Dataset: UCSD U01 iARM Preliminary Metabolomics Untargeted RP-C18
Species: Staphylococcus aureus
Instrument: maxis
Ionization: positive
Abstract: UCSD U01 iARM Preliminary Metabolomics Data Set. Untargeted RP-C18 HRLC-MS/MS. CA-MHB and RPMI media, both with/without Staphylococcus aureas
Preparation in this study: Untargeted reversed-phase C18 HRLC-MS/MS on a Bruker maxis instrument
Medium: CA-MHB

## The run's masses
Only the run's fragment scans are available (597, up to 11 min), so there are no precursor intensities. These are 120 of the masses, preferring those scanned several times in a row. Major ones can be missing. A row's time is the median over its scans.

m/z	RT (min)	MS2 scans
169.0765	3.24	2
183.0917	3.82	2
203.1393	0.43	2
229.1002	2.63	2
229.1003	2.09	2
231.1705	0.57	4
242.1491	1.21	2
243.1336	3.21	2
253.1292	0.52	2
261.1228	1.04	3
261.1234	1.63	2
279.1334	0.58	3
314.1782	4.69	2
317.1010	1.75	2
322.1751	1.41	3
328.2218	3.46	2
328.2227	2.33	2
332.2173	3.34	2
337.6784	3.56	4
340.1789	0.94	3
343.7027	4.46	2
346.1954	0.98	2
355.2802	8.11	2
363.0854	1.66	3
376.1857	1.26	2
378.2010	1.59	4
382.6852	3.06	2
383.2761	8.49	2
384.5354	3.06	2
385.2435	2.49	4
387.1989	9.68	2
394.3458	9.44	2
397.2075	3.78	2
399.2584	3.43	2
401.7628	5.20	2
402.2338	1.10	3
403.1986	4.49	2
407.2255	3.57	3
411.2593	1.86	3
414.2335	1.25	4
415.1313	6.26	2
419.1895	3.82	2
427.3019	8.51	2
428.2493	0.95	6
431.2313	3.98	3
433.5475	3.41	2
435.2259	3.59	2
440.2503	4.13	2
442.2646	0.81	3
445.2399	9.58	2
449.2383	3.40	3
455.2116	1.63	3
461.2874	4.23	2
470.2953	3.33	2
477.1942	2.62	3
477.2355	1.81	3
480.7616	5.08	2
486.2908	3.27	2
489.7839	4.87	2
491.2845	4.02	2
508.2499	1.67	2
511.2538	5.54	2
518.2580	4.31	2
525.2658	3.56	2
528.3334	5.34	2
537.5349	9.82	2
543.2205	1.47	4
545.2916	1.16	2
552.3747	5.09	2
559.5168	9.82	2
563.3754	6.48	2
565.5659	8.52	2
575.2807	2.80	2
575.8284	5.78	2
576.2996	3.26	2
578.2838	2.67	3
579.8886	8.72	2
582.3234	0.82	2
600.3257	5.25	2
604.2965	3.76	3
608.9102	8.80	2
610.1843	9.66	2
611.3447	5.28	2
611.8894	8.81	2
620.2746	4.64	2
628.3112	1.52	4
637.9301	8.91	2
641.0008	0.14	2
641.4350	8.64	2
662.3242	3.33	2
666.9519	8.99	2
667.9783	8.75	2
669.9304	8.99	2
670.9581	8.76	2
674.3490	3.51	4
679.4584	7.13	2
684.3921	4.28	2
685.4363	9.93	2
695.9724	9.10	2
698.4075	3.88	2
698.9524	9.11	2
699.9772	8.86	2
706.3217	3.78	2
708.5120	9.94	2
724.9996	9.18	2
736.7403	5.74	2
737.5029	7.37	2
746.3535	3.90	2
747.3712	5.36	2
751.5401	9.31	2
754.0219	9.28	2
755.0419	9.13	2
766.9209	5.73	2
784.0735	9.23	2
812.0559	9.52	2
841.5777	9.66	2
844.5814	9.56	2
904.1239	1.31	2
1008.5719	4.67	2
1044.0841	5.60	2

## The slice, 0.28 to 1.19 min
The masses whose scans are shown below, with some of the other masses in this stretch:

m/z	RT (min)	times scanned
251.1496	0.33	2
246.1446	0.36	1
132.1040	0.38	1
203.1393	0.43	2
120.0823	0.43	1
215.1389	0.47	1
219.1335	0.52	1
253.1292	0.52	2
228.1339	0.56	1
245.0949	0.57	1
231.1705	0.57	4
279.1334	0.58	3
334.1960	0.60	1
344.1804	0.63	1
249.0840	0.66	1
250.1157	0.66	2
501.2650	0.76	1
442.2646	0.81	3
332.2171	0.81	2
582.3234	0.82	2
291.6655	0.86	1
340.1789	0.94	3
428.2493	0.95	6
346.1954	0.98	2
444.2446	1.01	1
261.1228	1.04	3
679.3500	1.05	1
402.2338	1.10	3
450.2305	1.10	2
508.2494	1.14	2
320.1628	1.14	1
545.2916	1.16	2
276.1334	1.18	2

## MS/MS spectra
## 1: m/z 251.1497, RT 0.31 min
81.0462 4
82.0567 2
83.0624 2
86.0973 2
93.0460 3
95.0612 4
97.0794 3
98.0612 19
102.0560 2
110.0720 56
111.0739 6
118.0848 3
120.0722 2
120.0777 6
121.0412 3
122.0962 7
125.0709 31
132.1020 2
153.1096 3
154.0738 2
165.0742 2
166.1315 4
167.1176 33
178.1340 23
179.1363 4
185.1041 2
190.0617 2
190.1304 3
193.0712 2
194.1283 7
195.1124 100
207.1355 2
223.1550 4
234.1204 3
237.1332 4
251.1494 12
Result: Likely formula C12H18N4O2 ([M+H]+, ion C12H19N4O2+). Estimated probability 0.84.
Annotated peaks: 81.0462: C4H5N2+ (loss of C8H14N2O2) | 98.0612: C5H8NO+ (loss of C7H11N3O) | 110.0720: C5H8N3+ (loss of C7H11NO2) | 120.0777: C3H10N3O2+ (loss of C9H9N) | 122.0962: C8H12N+ (loss of C4H7N3O2) | 125.0709: C6H9N2O+ (loss of C6H10N2O) | 167.1176: C9H15N2O+ (loss of C3H4N2O) | 178.1340: C10H16N3+ (loss of C2H3NO2) | 194.1283: C10H16N3O+ (loss of C2H3NO) | 195.1124: C10H15N2O2+ (loss of C2H4N2) | 223.1550: C11H19N4O+ (loss of CO) | 251.1494: C12H19N4O2+ precursor
Structure candidates for C12H18N4O2 [M+H]+, most likely first: Cyclo(histidyl-leucyl), CC(C)CC1NC(=O)C(Cc2cnc[nH]2)NC1=O, p=0.37 | none of these, p=0.63

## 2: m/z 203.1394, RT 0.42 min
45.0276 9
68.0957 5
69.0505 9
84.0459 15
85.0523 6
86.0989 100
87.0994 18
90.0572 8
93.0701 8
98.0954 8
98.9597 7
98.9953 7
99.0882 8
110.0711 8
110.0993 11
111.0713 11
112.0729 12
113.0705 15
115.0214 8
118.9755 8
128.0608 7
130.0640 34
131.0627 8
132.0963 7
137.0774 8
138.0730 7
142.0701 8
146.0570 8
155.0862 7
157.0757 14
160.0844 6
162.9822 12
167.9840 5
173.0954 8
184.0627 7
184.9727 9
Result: Best ion formula, uncertain: C9H19N2O3+. This scan alone may not settle the call. Some main peaks are unassigned, so the spectrum may be mixed.

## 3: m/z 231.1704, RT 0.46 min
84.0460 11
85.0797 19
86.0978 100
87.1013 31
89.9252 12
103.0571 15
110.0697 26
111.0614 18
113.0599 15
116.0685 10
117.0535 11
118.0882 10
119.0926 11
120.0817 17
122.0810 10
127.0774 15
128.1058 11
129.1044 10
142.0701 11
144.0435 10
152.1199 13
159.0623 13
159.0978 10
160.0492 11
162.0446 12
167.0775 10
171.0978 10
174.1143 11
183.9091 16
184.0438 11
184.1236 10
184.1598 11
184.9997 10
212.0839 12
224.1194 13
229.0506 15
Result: Best ion formula, uncertain: C11H23N2O3+. This scan alone may not settle the call.

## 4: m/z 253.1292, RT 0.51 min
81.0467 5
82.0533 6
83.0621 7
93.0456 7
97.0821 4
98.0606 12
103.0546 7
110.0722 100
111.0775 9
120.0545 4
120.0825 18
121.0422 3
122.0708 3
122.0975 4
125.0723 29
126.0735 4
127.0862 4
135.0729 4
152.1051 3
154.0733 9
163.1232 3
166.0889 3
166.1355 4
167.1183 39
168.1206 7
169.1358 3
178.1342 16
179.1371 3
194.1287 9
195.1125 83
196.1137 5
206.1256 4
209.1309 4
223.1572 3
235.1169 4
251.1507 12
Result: Likely formula C11H16N4O3 ([M+H]+, ion C11H17N4O3+). This scan alone may not settle the call. Estimated probability 0.77.
Annotated peaks: 81.0467: C4H5N2+ (loss of C7H12N2O3) | 83.0621: C4H7N2+ (loss of C7H10N2O3) | 93.0456: C5H5N2+ (loss of C6H12N2O3) | 98.0606: C5H8NO+ (loss of C6H9N3O2) | 103.0546: C8H7+ (loss of C3H10N4O3) | 110.0722: C5H8N3+ (loss of C6H9NO3) | 120.0545: C6H6N3+ (loss of C5H11NO3) | 120.0825: C8H10N+ (loss of C3H7N3O3) | 122.0975: C8H12N+ (loss of C3H5N3O3) | 125.0723: C6H9N2O+ (loss of C5H8N2O2) | 167.1183: C9H15N2O+ (loss of C2H2N2O2) | 178.1342: C10H16N3+ (loss of CHNO3) | 194.1287: C10H16N3O+ (loss of CHNO2) | 195.1125: C10H15N2O2+ (loss of CH2N2O)
Structure candidates for C11H16N4O3 [M+H]+, most likely first: Histidylproline, NC(Cc1c[nH]cn1)C(=O)N1CCCC1C(=O)O, p=0.08 | Pro-His, O=C(O)C(Cc1cnc[nH]1)NC(=O)C1CCCN1, p=0.03 | none of these, p=0.89

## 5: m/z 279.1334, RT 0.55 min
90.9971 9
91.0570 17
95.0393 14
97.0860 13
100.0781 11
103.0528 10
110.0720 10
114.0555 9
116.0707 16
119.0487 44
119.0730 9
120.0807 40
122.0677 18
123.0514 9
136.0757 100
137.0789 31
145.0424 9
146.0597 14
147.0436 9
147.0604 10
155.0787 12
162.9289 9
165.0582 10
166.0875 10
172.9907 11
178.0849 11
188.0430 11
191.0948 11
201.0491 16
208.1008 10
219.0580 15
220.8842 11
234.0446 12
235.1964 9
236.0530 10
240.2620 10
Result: Likely tyrosyl-proline, NC(Cc1ccc(O)cc1)C(=O)N1CCCC1C(=O)O or a close isomer (C14H18N2O4, [M+H]+). Estimated probability 0.89. Class: Carboxylic acids and derivatives. This scan alone may not settle the call.
Annotated peaks: 103.0528: C8H7+ (loss of C6H12N2O4) | 114.0555: C5H8NO2+ (loss of C9H11NO2) | 116.0707: C5H10NO2+ (loss of C9H9NO2) | 119.0487: C8H7O+ (loss of C6H12N2O3) | 120.0807: C8H10N+ (loss of C6H9NO4) | 136.0757: C8H10NO+ (loss of C6H9NO3) | 146.0597: C9H8NO+ (loss of C5H11NO3) | 147.0436: C9H7O2+ (loss of C5H12N2O2) | 166.0875: C9H12NO2+ (loss of C5H7NO2) | 178.0849: C10H12NO2+ (loss of C4H7NO2)

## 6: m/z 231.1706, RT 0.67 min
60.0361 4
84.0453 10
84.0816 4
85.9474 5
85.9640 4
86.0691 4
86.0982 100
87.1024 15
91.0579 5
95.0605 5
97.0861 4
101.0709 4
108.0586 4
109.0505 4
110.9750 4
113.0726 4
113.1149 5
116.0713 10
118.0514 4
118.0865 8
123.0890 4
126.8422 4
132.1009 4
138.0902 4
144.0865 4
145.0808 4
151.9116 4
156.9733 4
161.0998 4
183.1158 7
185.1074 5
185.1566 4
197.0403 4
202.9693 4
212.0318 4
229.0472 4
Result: Likely formula C11H22N2O3 ([M+H]+, ion C11H23N2O3+). Estimated probability 0.90. Class: Carboxylic acids and derivatives.
Annotated peaks: 84.0453: C4H6NO+ (loss of C7H17NO2) | 86.0982: C5H12N+ (loss of C6H11NO3) | 95.0605: C5H7N2+ | 116.0713: C5H10NO2+ (loss of C6H13NO) | 118.0514: C4H8NO3+ (loss of C7H15N) | 118.0865: C5H12NO2+ (loss of C6H11NO) | 132.1009: C6H14NO2+ (loss of C5H9NO)

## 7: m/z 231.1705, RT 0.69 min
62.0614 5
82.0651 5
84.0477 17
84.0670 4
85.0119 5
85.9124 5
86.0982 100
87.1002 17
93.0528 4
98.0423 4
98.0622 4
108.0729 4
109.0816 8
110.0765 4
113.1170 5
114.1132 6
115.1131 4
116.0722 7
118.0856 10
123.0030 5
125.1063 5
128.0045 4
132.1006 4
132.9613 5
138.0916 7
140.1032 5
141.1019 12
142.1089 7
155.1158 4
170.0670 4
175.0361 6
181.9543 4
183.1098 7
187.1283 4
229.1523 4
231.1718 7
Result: Likely formula C11H22N2O3 ([M+H]+, ion C11H23N2O3+). Estimated probability 0.82.
Annotated peaks: 62.0614: C2H8NO+ (loss of C9H15NO2) | 82.0651: C5H8N+ (loss of C6H15NO3) | 86.0982: C5H12N+ (loss of C6H11NO3) | 116.0722: C5H10NO2+ (loss of C6H13NO) | 118.0856: C5H12NO2+ (loss of C6H11NO) | 125.1063: C7H13N2+ (loss of C4H10O3) | 138.0916: C8H12NO+ | 141.1019: C7H13N2O+ (loss of C4H10O2) | 231.1718: C11H23N2O3+ precursor

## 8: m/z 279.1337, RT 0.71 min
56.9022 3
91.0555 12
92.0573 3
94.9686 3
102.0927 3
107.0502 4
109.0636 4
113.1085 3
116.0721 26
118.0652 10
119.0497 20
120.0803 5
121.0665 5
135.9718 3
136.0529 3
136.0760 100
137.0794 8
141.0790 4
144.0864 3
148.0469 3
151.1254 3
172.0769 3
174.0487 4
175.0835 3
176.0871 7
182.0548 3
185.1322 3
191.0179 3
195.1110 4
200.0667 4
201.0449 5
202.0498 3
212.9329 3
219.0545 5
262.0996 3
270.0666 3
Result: Likely tyrosyl-proline, NC(Cc1ccc(O)cc1)C(=O)N1CCCC1C(=O)O or a close isomer (C14H18N2O4, [M+H]+). Estimated probability 0.90.
Annotated peaks: 91.0555: C7H7+ (loss of C7H12N2O4) | 107.0502: C7H7O+ (loss of C7H12N2O3) | 109.0636: C7H9O+ (loss of C7H10N2O3) | 116.0721: C5H10NO2+ (loss of C9H9NO2) | 118.0652: C8H8N+ (loss of C6H11NO4) | 119.0497: C8H7O+ (loss of C6H12N2O3) | 120.0803: C8H10N+ (loss of C6H9NO4) | 121.0665: C8H9O+ (loss of C6H10N2O3) | 136.0760: C8H10NO+ (loss of C6H9NO3)

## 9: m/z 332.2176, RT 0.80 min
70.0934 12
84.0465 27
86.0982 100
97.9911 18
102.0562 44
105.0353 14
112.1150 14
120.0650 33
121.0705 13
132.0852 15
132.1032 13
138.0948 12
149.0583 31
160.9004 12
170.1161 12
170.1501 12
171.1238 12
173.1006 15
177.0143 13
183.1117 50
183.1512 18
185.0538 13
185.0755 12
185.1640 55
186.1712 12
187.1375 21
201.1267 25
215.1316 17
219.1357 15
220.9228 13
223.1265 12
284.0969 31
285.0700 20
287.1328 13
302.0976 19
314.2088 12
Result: Precursor loses H2O to 314.2088. Tentative formulas, best first: C15H30N3O5+, score 0.79. If right, neutral C15H29N3O5, [M+H]+. Assuming C15H30N3O5+: peaks explained: 314.2088 C15H28N3O4+, 219.1357 C9H19N2O4+, 185.1640 C10H21N2O+, 183.1512 C10H19N2O+, 183.1117 C9H15N2O2+, 132.1032 C6H14NO2+, 120.0650 C4H10NO3+, 105.0353 C7H5O+, 102.0562 C4H8NO2+, 86.0982 C5H12N+, 84.0465 C4H6NO+.

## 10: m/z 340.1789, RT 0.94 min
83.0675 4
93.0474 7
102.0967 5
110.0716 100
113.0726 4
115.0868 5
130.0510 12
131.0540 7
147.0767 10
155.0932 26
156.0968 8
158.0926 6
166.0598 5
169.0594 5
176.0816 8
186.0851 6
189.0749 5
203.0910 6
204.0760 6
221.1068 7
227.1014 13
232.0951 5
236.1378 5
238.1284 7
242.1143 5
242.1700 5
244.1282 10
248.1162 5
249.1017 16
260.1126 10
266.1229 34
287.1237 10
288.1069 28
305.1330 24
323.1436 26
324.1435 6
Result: Reads as metal adduct ion. Estimated probability 0.62.

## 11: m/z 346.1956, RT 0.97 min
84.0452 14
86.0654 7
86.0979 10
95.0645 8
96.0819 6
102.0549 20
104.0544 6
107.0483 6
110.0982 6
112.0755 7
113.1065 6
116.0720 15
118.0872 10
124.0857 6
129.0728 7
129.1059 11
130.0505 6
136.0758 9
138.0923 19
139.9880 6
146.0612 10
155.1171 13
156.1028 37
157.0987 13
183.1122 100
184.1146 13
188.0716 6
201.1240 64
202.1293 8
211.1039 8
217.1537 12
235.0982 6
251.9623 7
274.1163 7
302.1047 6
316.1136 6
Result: Likely formula C15H27N3O6 ([M+H]+, ion C15H28N3O6+). Estimated probability 0.79.
Annotated peaks: 84.0452: C4H6NO+ | 86.0979: C5H12N+ | 96.0819: C6H10N+ | 102.0549: C4H8NO2+ | 110.0982: C7H12N+ | 112.0755: C6H10NO+ | 113.1065: C6H13N2+ | 116.0720: C5H10NO2+ | 118.0872: C5H12NO2+ | 124.0857: C6H10N3+ | 130.0505: C5H8NO3+ | 136.0758: C8H10NO+ | 138.0923: C8H12NO+ | 146.0612: C9H8NO+ | 155.1171: C8H15N2O+ (loss of C7H13NO5) | 156.1028: C8H14NO2+ (loss of C7H14N2O4) | 157.0987: C7H13N2O2+ (loss of C8H15NO4) | 183.1122: C9H15N2O2+ (loss of C6H13NO4) | 188.0716: C11H10NO2+ | 201.1240: C9H17N2O3+ (loss of C6H11NO3) | 217.1537: C10H21N2O3+ (loss of C5H7NO3) | 235.0982: C13H15O4+
Structure candidates for C15H27N3O6 [M+H]+, most likely first: Glu-Val-Val, CC(C)C(NC(=O)C(NC(=O)C(N)CCC(=O)O)C(C)C)C(=O)O, p=0.47 | none of these, p=0.53

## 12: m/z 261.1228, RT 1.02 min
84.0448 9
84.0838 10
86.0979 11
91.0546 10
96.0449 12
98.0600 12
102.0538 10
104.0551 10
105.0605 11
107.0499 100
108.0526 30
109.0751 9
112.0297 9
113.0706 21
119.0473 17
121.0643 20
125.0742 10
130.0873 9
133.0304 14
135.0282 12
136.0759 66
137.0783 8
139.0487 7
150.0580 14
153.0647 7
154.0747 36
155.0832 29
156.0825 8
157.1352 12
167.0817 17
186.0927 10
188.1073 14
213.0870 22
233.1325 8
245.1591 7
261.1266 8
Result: Likely cyclo(tyrosyl-prolyl), O=C1NC(Cc2ccc(O)cc2)C(=O)N2CCCC12 or a close isomer (C14H16N2O3, [M+H]+). Estimated probability 0.78.
Annotated peaks: 84.0448: C4H6NO+ (loss of C10H11NO2) | 86.0979: C5H12N+ (loss of C9H5NO3) | 91.0546: C7H7+ (loss of C7H10N2O3) | 96.0449: C5H6NO+ (loss of C9H11NO2) | 98.0600: C5H8NO+ (loss of C9H9NO2) | 102.0538: C4H8NO2+ (loss of C10H9NO) | 107.0499: C7H7O+ (loss of C7H10N2O2) | 109.0751: C6H9N2+ (loss of C8H8O3) | 113.0706: C5H9N2O+ (loss of C9H8O2) | 119.0473: C3H7N2O3+ (loss of C11H10) | 121.0643: C8H9O+ (loss of C6H8N2O2) | 130.0873: C6H12NO2+ (loss of C8H5NO) | 133.0304: C8H5O2+ (loss of C6H12N2O) | 136.0759: C8H10NO+ (loss of C6H7NO2) | 153.0647: C7H9N2O2+ (loss of C7H8O) | 155.0832: C7H11N2O2+ (loss of C7H6O) | 156.0825: C11H10N+ (loss of C3H7NO3) | 167.0817: C8H11N2O2+ (loss of C6H6O) | 186.0927: C12H12NO+ (loss of C2H5NO2) | 188.1073: C12H14NO+ (loss of C2H3NO2) | 261.1266: C14H17N2O3+ precursor

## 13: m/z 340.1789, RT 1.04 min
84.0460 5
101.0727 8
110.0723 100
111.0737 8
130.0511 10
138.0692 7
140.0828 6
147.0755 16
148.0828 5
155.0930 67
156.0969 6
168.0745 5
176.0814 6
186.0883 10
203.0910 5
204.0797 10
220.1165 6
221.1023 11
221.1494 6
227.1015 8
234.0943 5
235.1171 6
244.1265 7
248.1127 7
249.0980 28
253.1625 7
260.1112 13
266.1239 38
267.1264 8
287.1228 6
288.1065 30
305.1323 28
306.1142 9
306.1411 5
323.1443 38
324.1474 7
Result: Reads as metal adduct ion. Estimated probability 0.62.

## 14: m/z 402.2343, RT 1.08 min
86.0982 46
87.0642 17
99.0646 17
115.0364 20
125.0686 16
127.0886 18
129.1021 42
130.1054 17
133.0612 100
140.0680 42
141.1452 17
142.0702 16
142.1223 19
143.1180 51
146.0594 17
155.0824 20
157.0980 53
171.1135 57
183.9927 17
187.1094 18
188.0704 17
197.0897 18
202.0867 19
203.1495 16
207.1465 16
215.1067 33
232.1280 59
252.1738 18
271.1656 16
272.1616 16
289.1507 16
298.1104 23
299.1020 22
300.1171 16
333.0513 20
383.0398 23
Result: Likely formula C17H31N5O6 ([M+H]+, ion C17H32N5O6+). This scan alone may not settle the call. Estimated probability 0.89.
Annotated peaks: 86.0982: C5H12N+ | 127.0886: C6H11N2O+ | 129.1021: C6H13N2O+ | 133.0612: C4H9N2O3+ | 142.1223: C8H16NO+ | 143.1180: C7H15N2O+ | 146.0594: C9H8NO+ | 155.0824: C7H11N2O2+ | 157.0980: C7H13N2O2+ | 171.1135: C8H15N2O2+ | 187.1094: C8H15N2O3+ | 188.0704: C11H10NO2+ | 197.0897: C4H13N4O5+ | 202.0867: C12H12NO2+ | 203.1495: C8H19N4O2+ (loss of C9H13NO4) | 207.1465: C7H19N4O3+ (loss of C10H13NO3) | 215.1067: C14H15O2+ | 232.1280: C9H18N3O4+ (loss of C8H14N2O2) | 252.1738: C13H22N3O2+ (loss of C4H10N2O4) | 271.1656: C13H23N2O4+ (loss of C4H9N3O2) | 272.1616: C12H22N3O4+ (loss of C5H10N2O2) | 289.1507: C11H21N4O5+ (loss of C6H11NO) | 300.1171: C12H18N3O6+ (loss of C5H14N2)

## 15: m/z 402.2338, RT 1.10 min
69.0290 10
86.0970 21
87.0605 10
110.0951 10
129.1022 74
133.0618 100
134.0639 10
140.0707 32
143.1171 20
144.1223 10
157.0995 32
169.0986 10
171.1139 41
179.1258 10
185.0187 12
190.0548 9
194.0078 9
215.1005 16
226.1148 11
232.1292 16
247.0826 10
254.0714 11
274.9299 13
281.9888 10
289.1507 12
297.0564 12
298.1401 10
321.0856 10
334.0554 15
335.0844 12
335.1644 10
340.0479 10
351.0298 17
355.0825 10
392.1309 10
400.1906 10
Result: Likely formula C17H31N5O6 ([M+H]+, ion C17H32N5O6+). This scan alone may not settle the call. Estimated probability 0.91.
Annotated peaks: 86.0970: C5H12N+ | 110.0951: C7H12N+ | 129.1022: C6H13N2O+ | 133.0618: C4H9N2O3+ | 140.0707: C7H10NO2+ | 157.0995: C7H13N2O2+ | 169.0986: C8H13N2O2+ | 171.1139: C8H15N2O2+ | 215.1005: C4H15N4O6+ (loss of C13H17N) | 226.1148: C5H16N5O5+ (loss of C12H16O) | 232.1292: C9H18N3O4+ (loss of C8H14N2O2) | 289.1507: C11H21N4O5+ (loss of C6H11NO) | 298.1401: C13H20N3O5+ (loss of C4H12N2O)

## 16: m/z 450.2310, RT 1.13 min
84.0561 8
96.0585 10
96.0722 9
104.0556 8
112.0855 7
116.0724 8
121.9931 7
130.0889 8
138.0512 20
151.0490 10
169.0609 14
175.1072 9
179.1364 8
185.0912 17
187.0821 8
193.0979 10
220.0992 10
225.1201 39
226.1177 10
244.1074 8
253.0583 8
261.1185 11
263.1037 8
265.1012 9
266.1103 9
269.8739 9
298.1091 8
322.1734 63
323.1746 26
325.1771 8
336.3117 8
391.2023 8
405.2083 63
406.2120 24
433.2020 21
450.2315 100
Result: Likely formula C19H33N5O6 ([M+Na]+, ion C19H33N5NaO6+). This scan alone may not settle the call. Estimated probability 0.92.
Annotated peaks: 84.0561: C3H6N3+ | 116.0724: C5H10NO2+ | 175.1072: C7H15N2O3+ | 220.0992: C12H14NO3+ | 253.0583: C9H9N4O5+ | 391.2023: C19H27N4O5+ | 405.2083: C18H30N4NaO5+ (loss of CH3NO) | 450.2315: C19H33N5NaO6+ precursor
Structure candidates for C19H33N5O6 [M+Na]+, most likely first: CC(C)CC(NC(=O)C(C)N)C(=O)N1CCCC1C(=O)NC(CCC(N)=O)C(=O)O (in silico), p=0.12 | CCC(C)C(NC(=O)C(C)N)C(=O)N1CCCC1C(=O)NC(CCC(N)=O)C(=O)O (in silico), p=0.04 | none of these, p=0.84

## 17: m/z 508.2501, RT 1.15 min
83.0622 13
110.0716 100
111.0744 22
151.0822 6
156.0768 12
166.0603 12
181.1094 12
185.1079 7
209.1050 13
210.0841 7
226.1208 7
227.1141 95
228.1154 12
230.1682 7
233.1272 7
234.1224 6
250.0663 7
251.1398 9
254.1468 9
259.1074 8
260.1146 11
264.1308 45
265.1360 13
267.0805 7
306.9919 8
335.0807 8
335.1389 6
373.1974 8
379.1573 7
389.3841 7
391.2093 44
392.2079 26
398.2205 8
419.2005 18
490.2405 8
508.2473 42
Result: Likely formula C22H33N7O7 ([M+H]+, ion C22H34N7O7+). This scan alone may not settle the call. Estimated probability 0.87.
Annotated peaks: 83.0622: C4H7N2+ | 110.0716: C5H8N3+ | 156.0768: C6H10N3O2+ | 185.1079: C12H13N2+ | 226.1208: C10H16N3O3+ | 230.1682: C14H20N3+ | 251.1398: C13H19N2O3+ | 254.1468: C7H20N5O5+ | 264.1308: C8H18N5O5+ | 391.2093: C18H27N6O4+ (loss of C4H7NO3) | 419.2005: C19H27N6O5+ (loss of C3H7NO2) | 490.2405: C22H32N7O6+ (loss of H2O) | 508.2473: C22H34N7O7+ precursor
Structure candidates for C22H33N7O7 [M+H]+, most likely first: CC(C)CC(NC(=O)CNC(=O)C1CCC(=O)N1)C(=O)NC(Cc1cnc[nH]1)C(=O)NC(C)C(=O)O (in silico), p=0.06 | CCC(C)C(NC(=O)CNC(=O)C1CCC(=O)N1)C(=O)NC(Cc1cnc[nH]1)C(=O)NC(C)C(=O)O (in silico), p=0.04 | none of these, p=0.90

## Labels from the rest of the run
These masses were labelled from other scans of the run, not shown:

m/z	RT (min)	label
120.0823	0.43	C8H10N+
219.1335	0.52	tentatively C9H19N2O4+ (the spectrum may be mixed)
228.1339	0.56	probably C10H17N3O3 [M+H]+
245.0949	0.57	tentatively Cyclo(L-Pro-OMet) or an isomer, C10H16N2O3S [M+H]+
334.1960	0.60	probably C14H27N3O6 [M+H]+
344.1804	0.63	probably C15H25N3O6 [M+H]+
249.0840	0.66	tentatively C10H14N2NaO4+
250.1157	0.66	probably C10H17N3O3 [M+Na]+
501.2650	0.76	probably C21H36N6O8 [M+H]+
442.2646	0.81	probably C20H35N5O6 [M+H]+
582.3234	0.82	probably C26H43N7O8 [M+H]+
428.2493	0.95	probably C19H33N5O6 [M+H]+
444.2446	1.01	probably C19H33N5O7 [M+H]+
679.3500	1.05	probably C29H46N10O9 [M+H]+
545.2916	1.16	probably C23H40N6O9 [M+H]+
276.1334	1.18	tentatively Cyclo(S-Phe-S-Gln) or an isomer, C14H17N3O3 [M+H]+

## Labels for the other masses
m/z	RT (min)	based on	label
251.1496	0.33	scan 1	probably C12H18N4O2 [M+H]+
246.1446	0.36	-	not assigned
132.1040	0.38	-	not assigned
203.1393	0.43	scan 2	tentatively C9H19N2O3+ (the spectrum may be mixed)
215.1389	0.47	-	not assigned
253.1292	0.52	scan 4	probably C11H16N4O3 [M+H]+
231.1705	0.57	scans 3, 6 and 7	probably C11H22N2O3 [M+H]+
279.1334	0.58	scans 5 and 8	likely tyrosyl-proline or an isomer, C14H18N2O4 [M+H]+
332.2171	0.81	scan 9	not assigned
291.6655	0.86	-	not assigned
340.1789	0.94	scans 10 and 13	probably a metal adduct ion
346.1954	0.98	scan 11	probably C15H27N3O6 [M+H]+
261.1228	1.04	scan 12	likely cyclo(tyrosyl-prolyl) or an isomer, C14H16N2O3 [M+H]+
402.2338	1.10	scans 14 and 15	probably C17H31N5O6 [M+H]+
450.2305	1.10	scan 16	probably C19H33N5O6 [M+Na]+
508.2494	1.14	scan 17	probably C22H33N7O7 [M+H]+
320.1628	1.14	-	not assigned